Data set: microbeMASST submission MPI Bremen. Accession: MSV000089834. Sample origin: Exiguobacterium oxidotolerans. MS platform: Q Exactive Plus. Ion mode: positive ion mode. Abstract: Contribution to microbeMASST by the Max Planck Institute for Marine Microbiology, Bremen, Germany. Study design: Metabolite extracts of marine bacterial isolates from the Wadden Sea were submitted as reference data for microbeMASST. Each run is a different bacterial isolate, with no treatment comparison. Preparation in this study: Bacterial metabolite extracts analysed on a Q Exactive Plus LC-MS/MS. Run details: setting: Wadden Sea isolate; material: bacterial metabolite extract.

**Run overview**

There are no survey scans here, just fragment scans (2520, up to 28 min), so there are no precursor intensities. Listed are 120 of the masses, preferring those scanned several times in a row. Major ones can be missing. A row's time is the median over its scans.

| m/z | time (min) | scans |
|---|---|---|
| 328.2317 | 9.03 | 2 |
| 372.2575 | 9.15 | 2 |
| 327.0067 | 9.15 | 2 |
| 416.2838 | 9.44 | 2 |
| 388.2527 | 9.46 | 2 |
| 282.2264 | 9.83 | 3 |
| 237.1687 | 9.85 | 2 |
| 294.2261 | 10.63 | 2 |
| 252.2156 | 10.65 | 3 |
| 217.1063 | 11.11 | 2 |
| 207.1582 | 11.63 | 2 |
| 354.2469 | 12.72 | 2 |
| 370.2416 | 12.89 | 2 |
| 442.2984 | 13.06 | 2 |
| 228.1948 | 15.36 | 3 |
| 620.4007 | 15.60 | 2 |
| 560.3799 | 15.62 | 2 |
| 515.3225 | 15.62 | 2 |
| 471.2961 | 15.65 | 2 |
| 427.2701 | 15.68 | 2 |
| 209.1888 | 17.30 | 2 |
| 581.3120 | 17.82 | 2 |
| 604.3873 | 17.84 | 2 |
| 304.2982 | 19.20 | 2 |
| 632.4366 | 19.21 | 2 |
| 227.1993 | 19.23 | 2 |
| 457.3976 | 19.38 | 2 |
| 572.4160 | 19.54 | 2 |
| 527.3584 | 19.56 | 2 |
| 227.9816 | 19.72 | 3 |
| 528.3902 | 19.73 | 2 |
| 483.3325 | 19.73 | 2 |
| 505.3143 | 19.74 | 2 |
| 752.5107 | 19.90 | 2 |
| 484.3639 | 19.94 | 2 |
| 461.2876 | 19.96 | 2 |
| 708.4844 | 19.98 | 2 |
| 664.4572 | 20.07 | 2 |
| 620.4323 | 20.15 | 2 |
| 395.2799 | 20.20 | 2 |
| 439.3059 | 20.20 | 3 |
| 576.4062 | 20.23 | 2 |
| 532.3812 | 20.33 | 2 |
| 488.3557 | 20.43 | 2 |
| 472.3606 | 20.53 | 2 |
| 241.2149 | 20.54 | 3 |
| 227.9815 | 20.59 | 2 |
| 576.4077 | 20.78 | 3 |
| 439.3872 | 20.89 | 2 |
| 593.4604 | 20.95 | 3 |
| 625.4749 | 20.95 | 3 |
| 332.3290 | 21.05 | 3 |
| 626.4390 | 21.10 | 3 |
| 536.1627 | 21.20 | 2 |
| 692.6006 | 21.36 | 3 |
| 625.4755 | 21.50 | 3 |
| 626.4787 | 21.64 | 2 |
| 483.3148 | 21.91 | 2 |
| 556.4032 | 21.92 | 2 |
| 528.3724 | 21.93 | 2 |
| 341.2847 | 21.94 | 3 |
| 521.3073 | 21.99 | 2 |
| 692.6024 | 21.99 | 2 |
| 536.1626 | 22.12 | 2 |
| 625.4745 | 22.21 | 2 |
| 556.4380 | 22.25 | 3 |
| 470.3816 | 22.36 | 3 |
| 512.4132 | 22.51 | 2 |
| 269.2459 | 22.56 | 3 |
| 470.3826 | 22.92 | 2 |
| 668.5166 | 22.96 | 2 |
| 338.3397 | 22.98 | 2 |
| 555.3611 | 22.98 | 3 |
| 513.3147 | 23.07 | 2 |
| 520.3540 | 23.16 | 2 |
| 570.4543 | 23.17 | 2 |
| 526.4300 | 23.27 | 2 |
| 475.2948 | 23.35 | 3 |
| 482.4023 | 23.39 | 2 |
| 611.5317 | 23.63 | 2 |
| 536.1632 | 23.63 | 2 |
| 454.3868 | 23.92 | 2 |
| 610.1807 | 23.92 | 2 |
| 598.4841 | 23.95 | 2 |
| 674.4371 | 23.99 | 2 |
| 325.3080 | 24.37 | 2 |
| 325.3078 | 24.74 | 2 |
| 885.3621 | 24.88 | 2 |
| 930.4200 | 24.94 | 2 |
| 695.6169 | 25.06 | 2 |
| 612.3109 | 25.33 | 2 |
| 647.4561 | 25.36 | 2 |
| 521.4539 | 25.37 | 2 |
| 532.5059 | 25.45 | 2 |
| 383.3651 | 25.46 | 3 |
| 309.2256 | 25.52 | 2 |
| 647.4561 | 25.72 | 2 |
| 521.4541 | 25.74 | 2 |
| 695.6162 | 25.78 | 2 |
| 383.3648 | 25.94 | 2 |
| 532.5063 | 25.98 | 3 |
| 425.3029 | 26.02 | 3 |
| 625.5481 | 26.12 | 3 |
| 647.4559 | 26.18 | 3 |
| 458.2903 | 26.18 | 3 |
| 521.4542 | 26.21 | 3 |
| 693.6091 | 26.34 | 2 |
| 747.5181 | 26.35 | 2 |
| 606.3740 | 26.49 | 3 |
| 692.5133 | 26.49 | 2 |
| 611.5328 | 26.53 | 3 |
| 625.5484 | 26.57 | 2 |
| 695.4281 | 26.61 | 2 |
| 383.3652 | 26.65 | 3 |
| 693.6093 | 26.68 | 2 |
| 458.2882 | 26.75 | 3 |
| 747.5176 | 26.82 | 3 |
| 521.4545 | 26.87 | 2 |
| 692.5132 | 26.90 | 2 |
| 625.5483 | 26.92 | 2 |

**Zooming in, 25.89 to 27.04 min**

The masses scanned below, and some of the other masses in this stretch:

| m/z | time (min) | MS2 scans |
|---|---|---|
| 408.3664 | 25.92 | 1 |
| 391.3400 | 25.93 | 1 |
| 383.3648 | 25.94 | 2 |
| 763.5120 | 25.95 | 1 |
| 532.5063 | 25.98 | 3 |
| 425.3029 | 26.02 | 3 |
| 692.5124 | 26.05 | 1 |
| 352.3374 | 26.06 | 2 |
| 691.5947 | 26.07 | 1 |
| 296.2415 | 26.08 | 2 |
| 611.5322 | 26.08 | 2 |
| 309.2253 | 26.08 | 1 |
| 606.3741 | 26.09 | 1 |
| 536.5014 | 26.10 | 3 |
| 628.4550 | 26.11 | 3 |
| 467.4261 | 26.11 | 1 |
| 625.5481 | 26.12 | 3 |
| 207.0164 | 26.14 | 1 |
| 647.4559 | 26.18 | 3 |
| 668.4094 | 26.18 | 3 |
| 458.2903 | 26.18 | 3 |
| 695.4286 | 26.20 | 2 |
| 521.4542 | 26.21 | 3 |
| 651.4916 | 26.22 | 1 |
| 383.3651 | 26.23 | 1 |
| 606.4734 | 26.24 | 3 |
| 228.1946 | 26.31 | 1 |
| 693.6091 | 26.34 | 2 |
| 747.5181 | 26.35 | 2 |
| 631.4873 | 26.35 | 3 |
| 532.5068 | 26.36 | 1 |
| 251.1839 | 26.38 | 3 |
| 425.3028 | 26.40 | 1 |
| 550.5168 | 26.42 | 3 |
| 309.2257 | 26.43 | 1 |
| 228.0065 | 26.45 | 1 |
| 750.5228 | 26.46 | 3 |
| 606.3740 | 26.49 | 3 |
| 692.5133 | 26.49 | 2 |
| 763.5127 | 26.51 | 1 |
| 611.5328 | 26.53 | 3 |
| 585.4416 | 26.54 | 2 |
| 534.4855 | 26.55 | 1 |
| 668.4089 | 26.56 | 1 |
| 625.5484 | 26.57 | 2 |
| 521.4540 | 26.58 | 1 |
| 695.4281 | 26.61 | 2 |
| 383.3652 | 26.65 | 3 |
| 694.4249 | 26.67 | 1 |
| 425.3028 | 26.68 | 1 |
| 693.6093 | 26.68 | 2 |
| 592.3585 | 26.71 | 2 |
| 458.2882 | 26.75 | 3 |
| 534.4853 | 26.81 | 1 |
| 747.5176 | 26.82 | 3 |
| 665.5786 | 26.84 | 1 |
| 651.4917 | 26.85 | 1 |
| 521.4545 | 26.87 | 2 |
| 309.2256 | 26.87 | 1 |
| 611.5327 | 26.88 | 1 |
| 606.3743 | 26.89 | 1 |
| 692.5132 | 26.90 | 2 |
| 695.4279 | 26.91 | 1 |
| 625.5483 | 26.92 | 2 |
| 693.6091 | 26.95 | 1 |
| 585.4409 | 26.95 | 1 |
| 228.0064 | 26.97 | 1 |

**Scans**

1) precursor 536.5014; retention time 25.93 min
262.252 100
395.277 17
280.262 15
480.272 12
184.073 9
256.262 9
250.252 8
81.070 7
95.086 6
Fragment formulas: 262.252 C18H32N+, 256.262 C16H34NO+. Likely formula C34H65NO3 ([M+H]+, ion C34H66NO3+). (p = 0.96)

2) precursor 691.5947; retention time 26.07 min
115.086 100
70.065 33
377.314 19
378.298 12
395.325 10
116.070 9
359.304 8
Assigned ions: 377.314 C23H41N2O2+, 115.086 C5H11N2O+, 70.065 C4H8N+. Tentatively CCCCCC=CCC=CCCCCCCCCCC(=O)OC(CCCCCCCC)CCCCCCCC(=O)NC(CCCN)C(=O)O or a related isomer (C42H78N2O5, [M+H]+). (p = 0.53)

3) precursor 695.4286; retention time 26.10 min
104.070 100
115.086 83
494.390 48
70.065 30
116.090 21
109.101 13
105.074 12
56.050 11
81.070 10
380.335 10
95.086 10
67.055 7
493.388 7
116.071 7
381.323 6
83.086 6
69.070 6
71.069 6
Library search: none. No formula scored well. Low-mass fragments fit 115.086 C5H11N2O+, 109.101 C8H13+, 104.070 C4H10NO2+, 81.070 C6H9+, 70.065 C4H8N+. Often a marker: 70.065 (proline immonium); isomers are possible.

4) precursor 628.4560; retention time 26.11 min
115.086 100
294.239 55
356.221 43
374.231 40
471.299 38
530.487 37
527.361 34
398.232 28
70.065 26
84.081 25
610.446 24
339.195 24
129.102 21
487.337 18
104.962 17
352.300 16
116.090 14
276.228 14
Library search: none. No formula scored well. Mass differences fit H2O to 610.446. Low-mass fragments fit 129.102 C6H13N2O+, 115.086 C5H11N2O+, 84.081 C5H10N+, 70.065 C4H8N+. Often a marker: 84.081 (lysine or pipecolate immonium), 70.065 (proline immonium); isomers are possible.

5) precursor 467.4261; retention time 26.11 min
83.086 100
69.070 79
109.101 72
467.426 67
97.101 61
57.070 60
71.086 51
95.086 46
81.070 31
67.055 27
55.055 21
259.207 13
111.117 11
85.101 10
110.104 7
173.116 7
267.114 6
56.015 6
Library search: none. Ranked ion formulas (unconfirmed): C30H59OS+, score 0.26. Low-mass fragments fit 109.101 C8H13+, 97.101 C7H13+, 83.086 C6H11+, 71.086 C5H11+, 69.070 C5H9+.

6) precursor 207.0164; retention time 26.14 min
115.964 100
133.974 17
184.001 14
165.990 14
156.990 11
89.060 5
Reads as inorganic or metal-containing ion. (p = 0.80)

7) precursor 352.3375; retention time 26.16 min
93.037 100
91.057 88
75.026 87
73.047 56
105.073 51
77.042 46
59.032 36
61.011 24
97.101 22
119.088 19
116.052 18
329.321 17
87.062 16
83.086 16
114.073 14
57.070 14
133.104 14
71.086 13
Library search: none. No formula scored well. Low-mass fragments fit 97.101 C7H13+, 83.086 C6H11+, 71.086 C5H11+.

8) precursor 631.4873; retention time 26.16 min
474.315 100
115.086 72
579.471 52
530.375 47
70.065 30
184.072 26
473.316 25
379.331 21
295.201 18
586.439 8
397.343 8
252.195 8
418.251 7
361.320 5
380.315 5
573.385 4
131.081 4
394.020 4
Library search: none. No formula scored well. Low-mass fragments fit 115.086 C5H11N2O+, 70.065 C4H8N+. Often a marker: 70.065 (proline immonium); isomers are possible.

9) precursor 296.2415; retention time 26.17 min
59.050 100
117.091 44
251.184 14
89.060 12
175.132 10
Fragment formulas: 117.091 C6H13O2+, 59.050 C3H7O+. Likely formula C14H30O5 ([M+NH4]+, ion C14H34NO5+). (p = 0.71).
Structure candidates for C14H30O5 [M+NH4]+, most likely first: CCOCC(C)OCC(C)OCC(C)OCC(C)O: 27%; 2-[2-[2-(2-ethoxypropoxy)propoxy]propoxy]propan-1-ol, CCOC(C)COC(C)COC(C)COC(C)CO: 8%; CCOCCCOCCCOCCCOCCCO (in silico): 3%; not listed: 62%

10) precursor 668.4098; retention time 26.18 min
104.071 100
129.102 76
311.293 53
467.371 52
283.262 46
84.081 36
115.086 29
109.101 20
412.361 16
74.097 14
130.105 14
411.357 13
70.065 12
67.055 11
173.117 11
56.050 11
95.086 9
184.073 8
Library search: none. No formula scored well. Low-mass fragments fit 129.102 C6H13N2O+, 115.086 C5H11N2O+, 109.101 C8H13+, 104.071 C4H10NO2+, 84.081 C5H10N+. Often a marker: 84.081 (lysine or pipecolate immonium); isomers are possible.

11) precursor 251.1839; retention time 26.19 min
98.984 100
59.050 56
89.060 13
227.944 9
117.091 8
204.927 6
Peaks explained: 89.060 C4H9O2+, 59.050 C3H7O+. Composition C12H27O5+; not identified further. Much of the strong signal is not assigned to this ion.

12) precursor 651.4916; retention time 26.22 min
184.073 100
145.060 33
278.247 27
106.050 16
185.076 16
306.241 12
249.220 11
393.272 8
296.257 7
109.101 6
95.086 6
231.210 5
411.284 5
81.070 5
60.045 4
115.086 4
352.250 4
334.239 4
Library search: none. No formula scored well. Low-mass fragments fit 145.060 C5H9N2O3+, 109.101 C8H13+, 106.050 C3H8NO3+, 95.086 C7H11+.

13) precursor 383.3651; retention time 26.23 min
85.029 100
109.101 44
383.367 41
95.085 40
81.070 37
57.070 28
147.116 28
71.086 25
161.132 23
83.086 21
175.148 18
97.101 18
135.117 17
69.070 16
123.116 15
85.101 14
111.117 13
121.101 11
Fragments: 109.101 C8H13+, 95.085 C7H11+, 81.070 C6H9+, 57.070 C4H9+. Composition C28H47+; not identified further. (p = 0.95).
Structure candidates for C28H48O [M+H-H2O]+, most likely first: Campesterol, CC(C)C(C)CCC(C)C1CCC2C3CC=C4CC(O)CCC4(C)C3CCC12C: 14%; not listed: 86%

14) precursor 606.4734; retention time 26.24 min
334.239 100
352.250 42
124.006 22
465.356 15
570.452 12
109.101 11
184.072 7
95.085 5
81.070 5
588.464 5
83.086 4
Assigned ions: 570.452 C33H64NO4S+, 352.250 C17H38NO4S+, 334.239 C17H36NO3S+, 124.006 C2H6NO3S+, 109.101 C8H13+, 95.085 C7H11+. Likely formula C33H67NO6S ([M+H]+, ion C33H68NO6S+). (p = 0.86). Likely class: Fatty Acyls.
Structure candidates for C33H67NO6S [M+H]+, most likely first: CC(C)CCCCCCCCCCCC(O)C(=O)NC(CS(=O)(=O)O)C(O)CCCCCCCCCCCC(C)C (in silico): 7%; CCCCCCCCCCCCCCC(O)C(=O)NC(CS(=O)(=O)O)C(O)CCCCCCCCCCCCCC: 4%; not listed: 89%

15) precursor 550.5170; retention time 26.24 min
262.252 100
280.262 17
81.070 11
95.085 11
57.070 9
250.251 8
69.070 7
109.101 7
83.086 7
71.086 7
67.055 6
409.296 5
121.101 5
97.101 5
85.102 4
Fragments: 280.262 C18H34NO+, 262.252 C18H32N+. Likely formula C35H67NO3 ([M+H]+, ion C35H68NO3+). (p = 0.96) Likely class: Fatty Acyls.

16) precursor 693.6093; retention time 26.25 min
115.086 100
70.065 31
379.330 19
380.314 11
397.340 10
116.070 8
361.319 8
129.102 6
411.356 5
Assigned ions: 397.340 C23H45N2O3+, 380.314 C23H42NO3+, 379.330 C23H43N2O2+, 116.070 C5H10NO2+, 115.086 C5H11N2O+, 70.065 C4H8N+. Likely formula C42H80N2O5 ([M+H]+, ion C42H81N2O5+). (p = 0.98). Likely class: Carboxylic acids and derivatives.
Structure candidates for C42H80N2O5 [M+H]+, most likely first: CCCCCCCCCCCCCCCC(CC(=O)NC(CCCN)C(=O)O)OC(=O)CCCCCCCCCC1CC1CCCCCC: 24%; CCCCCCCCCC=CCCCCCCCC(=O)OC(CCCCCCCCC)CCCCCCCC(=O)NC(CCCN)C(=O)O: 3%; CCCCCCCCC=CCCCCCCCCC(=O)OC(CCCCCCCCCCCCCCC)CC(=O)NC(CCCN)C(=O)O (in silico): 3%; not listed: 70%

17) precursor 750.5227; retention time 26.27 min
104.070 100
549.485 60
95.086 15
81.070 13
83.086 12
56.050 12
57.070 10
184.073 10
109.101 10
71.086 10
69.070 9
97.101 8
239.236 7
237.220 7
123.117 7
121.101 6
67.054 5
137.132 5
Fragments: 549.485 C35H65O4+, 104.070 C4H10NO2+. Tentatively the lipid PS 33:0 (C39H76NO10P, [M+H]+). (p = 0.51)

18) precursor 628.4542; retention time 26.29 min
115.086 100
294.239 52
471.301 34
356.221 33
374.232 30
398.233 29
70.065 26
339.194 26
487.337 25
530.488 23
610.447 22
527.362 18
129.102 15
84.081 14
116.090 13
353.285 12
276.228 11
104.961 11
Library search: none. No formula scored well. Mass differences fit H2O to 610.447. Low-mass fragments fit 129.102 C6H13N2O+, 115.086 C5H11N2O+, 84.081 C5H10N+, 70.065 C4H8N+. Often a marker: 70.065 (proline immonium); isomers are possible.

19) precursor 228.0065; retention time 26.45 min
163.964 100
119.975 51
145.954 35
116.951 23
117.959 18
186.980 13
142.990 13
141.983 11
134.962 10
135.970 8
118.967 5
Reads as inorganic or metal-containing ion. (p = 0.80)

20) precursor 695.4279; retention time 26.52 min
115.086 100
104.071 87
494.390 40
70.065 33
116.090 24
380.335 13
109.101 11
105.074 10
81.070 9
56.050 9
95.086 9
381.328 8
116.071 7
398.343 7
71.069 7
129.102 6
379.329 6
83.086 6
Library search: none. No formula scored well. Low-mass fragments fit 115.086 C5H11N2O+, 109.101 C8H13+, 104.071 C4H10NO2+, 81.070 C6H9+, 70.065 C4H8N+. Often a marker: 70.065 (proline immonium); isomers are possible.

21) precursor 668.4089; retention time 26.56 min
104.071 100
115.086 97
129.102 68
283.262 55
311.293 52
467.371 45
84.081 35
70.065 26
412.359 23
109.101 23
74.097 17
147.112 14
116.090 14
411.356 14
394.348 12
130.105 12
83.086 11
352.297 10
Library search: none. No formula scored well. Low-mass fragments fit 129.102 C6H13N2O+, 115.086 C5H11N2O+, 104.071 C4H10NO2+, 84.081 C5H10N+, 70.065 C4H8N+. Often a marker: 84.081 (lysine or pipecolate immonium), 70.065 (proline immonium); isomers are possible.

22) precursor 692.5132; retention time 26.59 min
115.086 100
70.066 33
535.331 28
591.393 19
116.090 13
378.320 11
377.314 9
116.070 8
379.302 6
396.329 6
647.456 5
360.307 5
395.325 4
Tentative composition C37H71N3NaO7+. This ion alone may not settle the call. (p = 0.59)

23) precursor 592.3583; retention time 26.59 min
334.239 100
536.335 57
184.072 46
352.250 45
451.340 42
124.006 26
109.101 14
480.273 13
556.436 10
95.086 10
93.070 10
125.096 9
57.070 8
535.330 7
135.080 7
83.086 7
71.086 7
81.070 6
Tentative composition C29H55NO9P+. A better scan would help confirm this.

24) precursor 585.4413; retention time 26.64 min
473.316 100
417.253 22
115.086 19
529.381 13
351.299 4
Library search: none. No formula scored well. Mass differences fit C4H8 to 529.381. Low-mass fragments fit 115.086 C5H11N2O+.

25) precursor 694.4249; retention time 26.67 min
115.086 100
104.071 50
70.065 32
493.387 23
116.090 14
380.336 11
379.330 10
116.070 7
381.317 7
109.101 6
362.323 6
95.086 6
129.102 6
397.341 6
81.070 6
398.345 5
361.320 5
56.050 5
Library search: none. No formula scored well. Low-mass fragments fit 116.070 C5H10NO2+, 115.086 C5H11N2O+, 109.101 C8H13+, 104.071 C4H10NO2+, 70.065 C4H8N+. Often a marker: 70.065 (proline immonium); isomers are possible.

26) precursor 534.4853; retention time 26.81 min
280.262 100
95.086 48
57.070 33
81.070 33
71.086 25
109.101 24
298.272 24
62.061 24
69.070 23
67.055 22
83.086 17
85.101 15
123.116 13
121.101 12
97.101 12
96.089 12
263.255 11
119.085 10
Fragments: 280.262 C18H34NO+, 95.086 C7H11+, 57.070 C4H9+. Likely formula C34H63NO3 ([M+H]+, ion C34H64NO3+). (p = 0.81)

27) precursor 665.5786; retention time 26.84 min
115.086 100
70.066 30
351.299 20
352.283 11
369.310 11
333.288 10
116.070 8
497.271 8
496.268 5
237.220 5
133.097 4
Assigned ions: 115.086 C5H11N2O+, 70.066 C4H8N+. Likely formula C40H76N2O5 ([M+H]+, ion C40H77N2O5+). (p = 0.91). Likely class: Carboxylic acids and derivatives.
Structure candidates for C40H76N2O5 [M+H]+, most likely first: CCCCCCCCCCCCCC(CC(=O)NC(CCCN)C(=O)O)OC(=O)CCCCCCCCCC1CC1CCCCCC: 18%; CCCCCCC=CCCCCCCCC(=O)OC(CCCCCCCCCC)CCCCCCCC(=O)NC(CCCN)C(=O)O: 8%; CCCCCCCCCC=CCCCCCCCC(=O)OC(CCCCCCCC)CCCCCCC(=O)NC(CCCN)C(=O)O: 7%; not listed: 67%

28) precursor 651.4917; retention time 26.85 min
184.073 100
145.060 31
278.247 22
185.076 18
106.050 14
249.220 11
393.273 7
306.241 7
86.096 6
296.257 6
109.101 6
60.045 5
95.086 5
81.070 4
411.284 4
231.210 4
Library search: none. No formula scored well. Low-mass fragments fit 145.060 C5H9N2O3+, 109.101 C8H13+, 106.050 C3H8NO3+, 86.096 C5H12N+, 60.045 C2H6NO+.

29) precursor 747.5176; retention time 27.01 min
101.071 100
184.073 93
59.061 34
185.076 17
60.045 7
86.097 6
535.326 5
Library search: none. No formula scored well. Low-mass fragments fit 101.071 C4H9N2O+, 86.097 C5H12N+.

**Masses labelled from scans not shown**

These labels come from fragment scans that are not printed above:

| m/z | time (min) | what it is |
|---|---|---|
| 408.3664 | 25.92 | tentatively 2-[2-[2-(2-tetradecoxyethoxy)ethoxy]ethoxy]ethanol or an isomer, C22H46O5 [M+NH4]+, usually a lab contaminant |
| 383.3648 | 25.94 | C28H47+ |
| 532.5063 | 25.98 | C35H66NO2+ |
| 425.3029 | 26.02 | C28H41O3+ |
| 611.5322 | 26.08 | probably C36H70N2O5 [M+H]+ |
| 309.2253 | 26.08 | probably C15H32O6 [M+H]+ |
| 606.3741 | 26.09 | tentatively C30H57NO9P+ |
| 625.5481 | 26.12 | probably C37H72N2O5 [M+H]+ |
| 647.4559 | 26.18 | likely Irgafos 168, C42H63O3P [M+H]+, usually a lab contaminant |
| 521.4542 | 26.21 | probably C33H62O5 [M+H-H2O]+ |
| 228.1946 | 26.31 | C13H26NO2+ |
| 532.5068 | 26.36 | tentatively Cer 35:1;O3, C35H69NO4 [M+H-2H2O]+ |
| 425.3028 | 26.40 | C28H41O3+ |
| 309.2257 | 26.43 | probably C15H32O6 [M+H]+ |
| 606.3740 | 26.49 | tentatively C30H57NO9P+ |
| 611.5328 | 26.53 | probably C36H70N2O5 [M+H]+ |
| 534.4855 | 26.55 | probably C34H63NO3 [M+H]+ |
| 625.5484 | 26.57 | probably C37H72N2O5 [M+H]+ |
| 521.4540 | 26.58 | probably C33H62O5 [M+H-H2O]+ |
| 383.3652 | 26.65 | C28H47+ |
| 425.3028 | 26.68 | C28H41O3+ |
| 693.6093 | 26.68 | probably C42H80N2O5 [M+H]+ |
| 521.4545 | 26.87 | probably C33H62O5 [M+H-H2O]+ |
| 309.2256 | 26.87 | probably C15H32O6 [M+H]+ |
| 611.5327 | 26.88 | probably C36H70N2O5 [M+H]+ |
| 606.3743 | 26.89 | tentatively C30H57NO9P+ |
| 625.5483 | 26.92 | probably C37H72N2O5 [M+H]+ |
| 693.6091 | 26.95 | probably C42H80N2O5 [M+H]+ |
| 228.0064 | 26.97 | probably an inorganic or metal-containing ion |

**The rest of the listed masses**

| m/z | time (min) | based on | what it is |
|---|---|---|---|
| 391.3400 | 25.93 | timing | probably [M+H]+ of the molecule that gives 408.3664 (C22H46O5), usually a lab contaminant |
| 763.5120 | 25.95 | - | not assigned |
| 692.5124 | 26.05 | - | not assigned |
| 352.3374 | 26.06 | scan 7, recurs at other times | not assigned (perhaps background, or a peak's tail) |
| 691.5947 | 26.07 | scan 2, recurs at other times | tentatively CCCCCC=CCC=CCCCCCCCCCC(=O)OC(CCCCCCCC)CCCCCCCC(=O)NC(CCCN)C(=O)O or an isomer, C42H78N2O5 [M+H]+ (perhaps background, or a peak's tail) |
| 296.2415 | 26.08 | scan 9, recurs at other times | probably C14H30O5 [M+NH4]+ (perhaps background, or a peak's tail) |
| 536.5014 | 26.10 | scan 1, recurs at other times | probably C34H65NO3 [M+H]+ (perhaps background, or a peak's tail) |
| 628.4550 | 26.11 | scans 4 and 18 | not assigned |
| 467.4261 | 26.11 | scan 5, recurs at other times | not assigned (perhaps background, or a peak's tail) |
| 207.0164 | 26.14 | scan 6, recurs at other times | probably an inorganic or metal-containing ion (perhaps background, or a peak's tail) |
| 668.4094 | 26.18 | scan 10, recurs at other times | not assigned (perhaps background, or a peak's tail) |
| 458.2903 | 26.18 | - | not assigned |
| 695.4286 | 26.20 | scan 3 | not assigned |
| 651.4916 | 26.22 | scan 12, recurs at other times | not assigned (perhaps background, or a peak's tail) |
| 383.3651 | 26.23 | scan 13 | C28H47+ |
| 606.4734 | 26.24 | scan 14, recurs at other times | probably C33H67NO6S [M+H]+ (perhaps background, or a peak's tail) |
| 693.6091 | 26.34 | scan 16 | probably C42H80N2O5 [M+H]+ |
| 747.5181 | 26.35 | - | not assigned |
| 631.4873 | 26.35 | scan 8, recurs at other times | not assigned (perhaps background, or a peak's tail) |
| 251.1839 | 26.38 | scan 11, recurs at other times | probably C12H27O5+ (the spectrum may be mixed) (perhaps background, or a peak's tail) |
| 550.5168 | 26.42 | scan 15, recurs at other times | probably C35H67NO3 [M+H]+ (perhaps background, or a peak's tail) |
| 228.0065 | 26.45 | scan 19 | probably an inorganic or metal-containing ion |
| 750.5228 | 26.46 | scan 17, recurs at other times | tentatively PS 33:0, C39H76NO10P [M+H]+ (perhaps background, or a peak's tail) |
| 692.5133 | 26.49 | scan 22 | tentatively C37H71N3NaO7+ |
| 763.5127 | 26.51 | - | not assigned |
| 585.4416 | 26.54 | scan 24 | not assigned |
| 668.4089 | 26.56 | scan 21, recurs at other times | not assigned (perhaps background, or a peak's tail) |
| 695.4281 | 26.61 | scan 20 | not assigned |
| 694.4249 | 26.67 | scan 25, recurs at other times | not assigned (perhaps background, or a peak's tail) |
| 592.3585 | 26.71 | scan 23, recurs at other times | tentatively C29H55NO9P+ (perhaps background, or a peak's tail) |
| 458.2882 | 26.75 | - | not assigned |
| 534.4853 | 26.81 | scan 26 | probably C34H63NO3 [M+H]+ |
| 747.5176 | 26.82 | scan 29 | not assigned |
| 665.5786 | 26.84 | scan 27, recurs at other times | probably C40H76N2O5 [M+H]+ (perhaps background, or a peak's tail) |
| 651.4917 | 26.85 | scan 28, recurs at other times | not assigned (perhaps background, or a peak's tail) |
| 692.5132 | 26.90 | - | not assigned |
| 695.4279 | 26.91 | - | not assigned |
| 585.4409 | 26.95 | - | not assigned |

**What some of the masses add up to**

- At 25.92 min, 2 masses probably come from one molecule, tentatively 2-[2-[2-(2-tetradecoxyethoxy)ethoxy]ethoxy]ethanol or an isomer (C22H46O5), usually a lab contaminant: 408.3664 [M+NH4]+ and 391.3400 [M+H]+.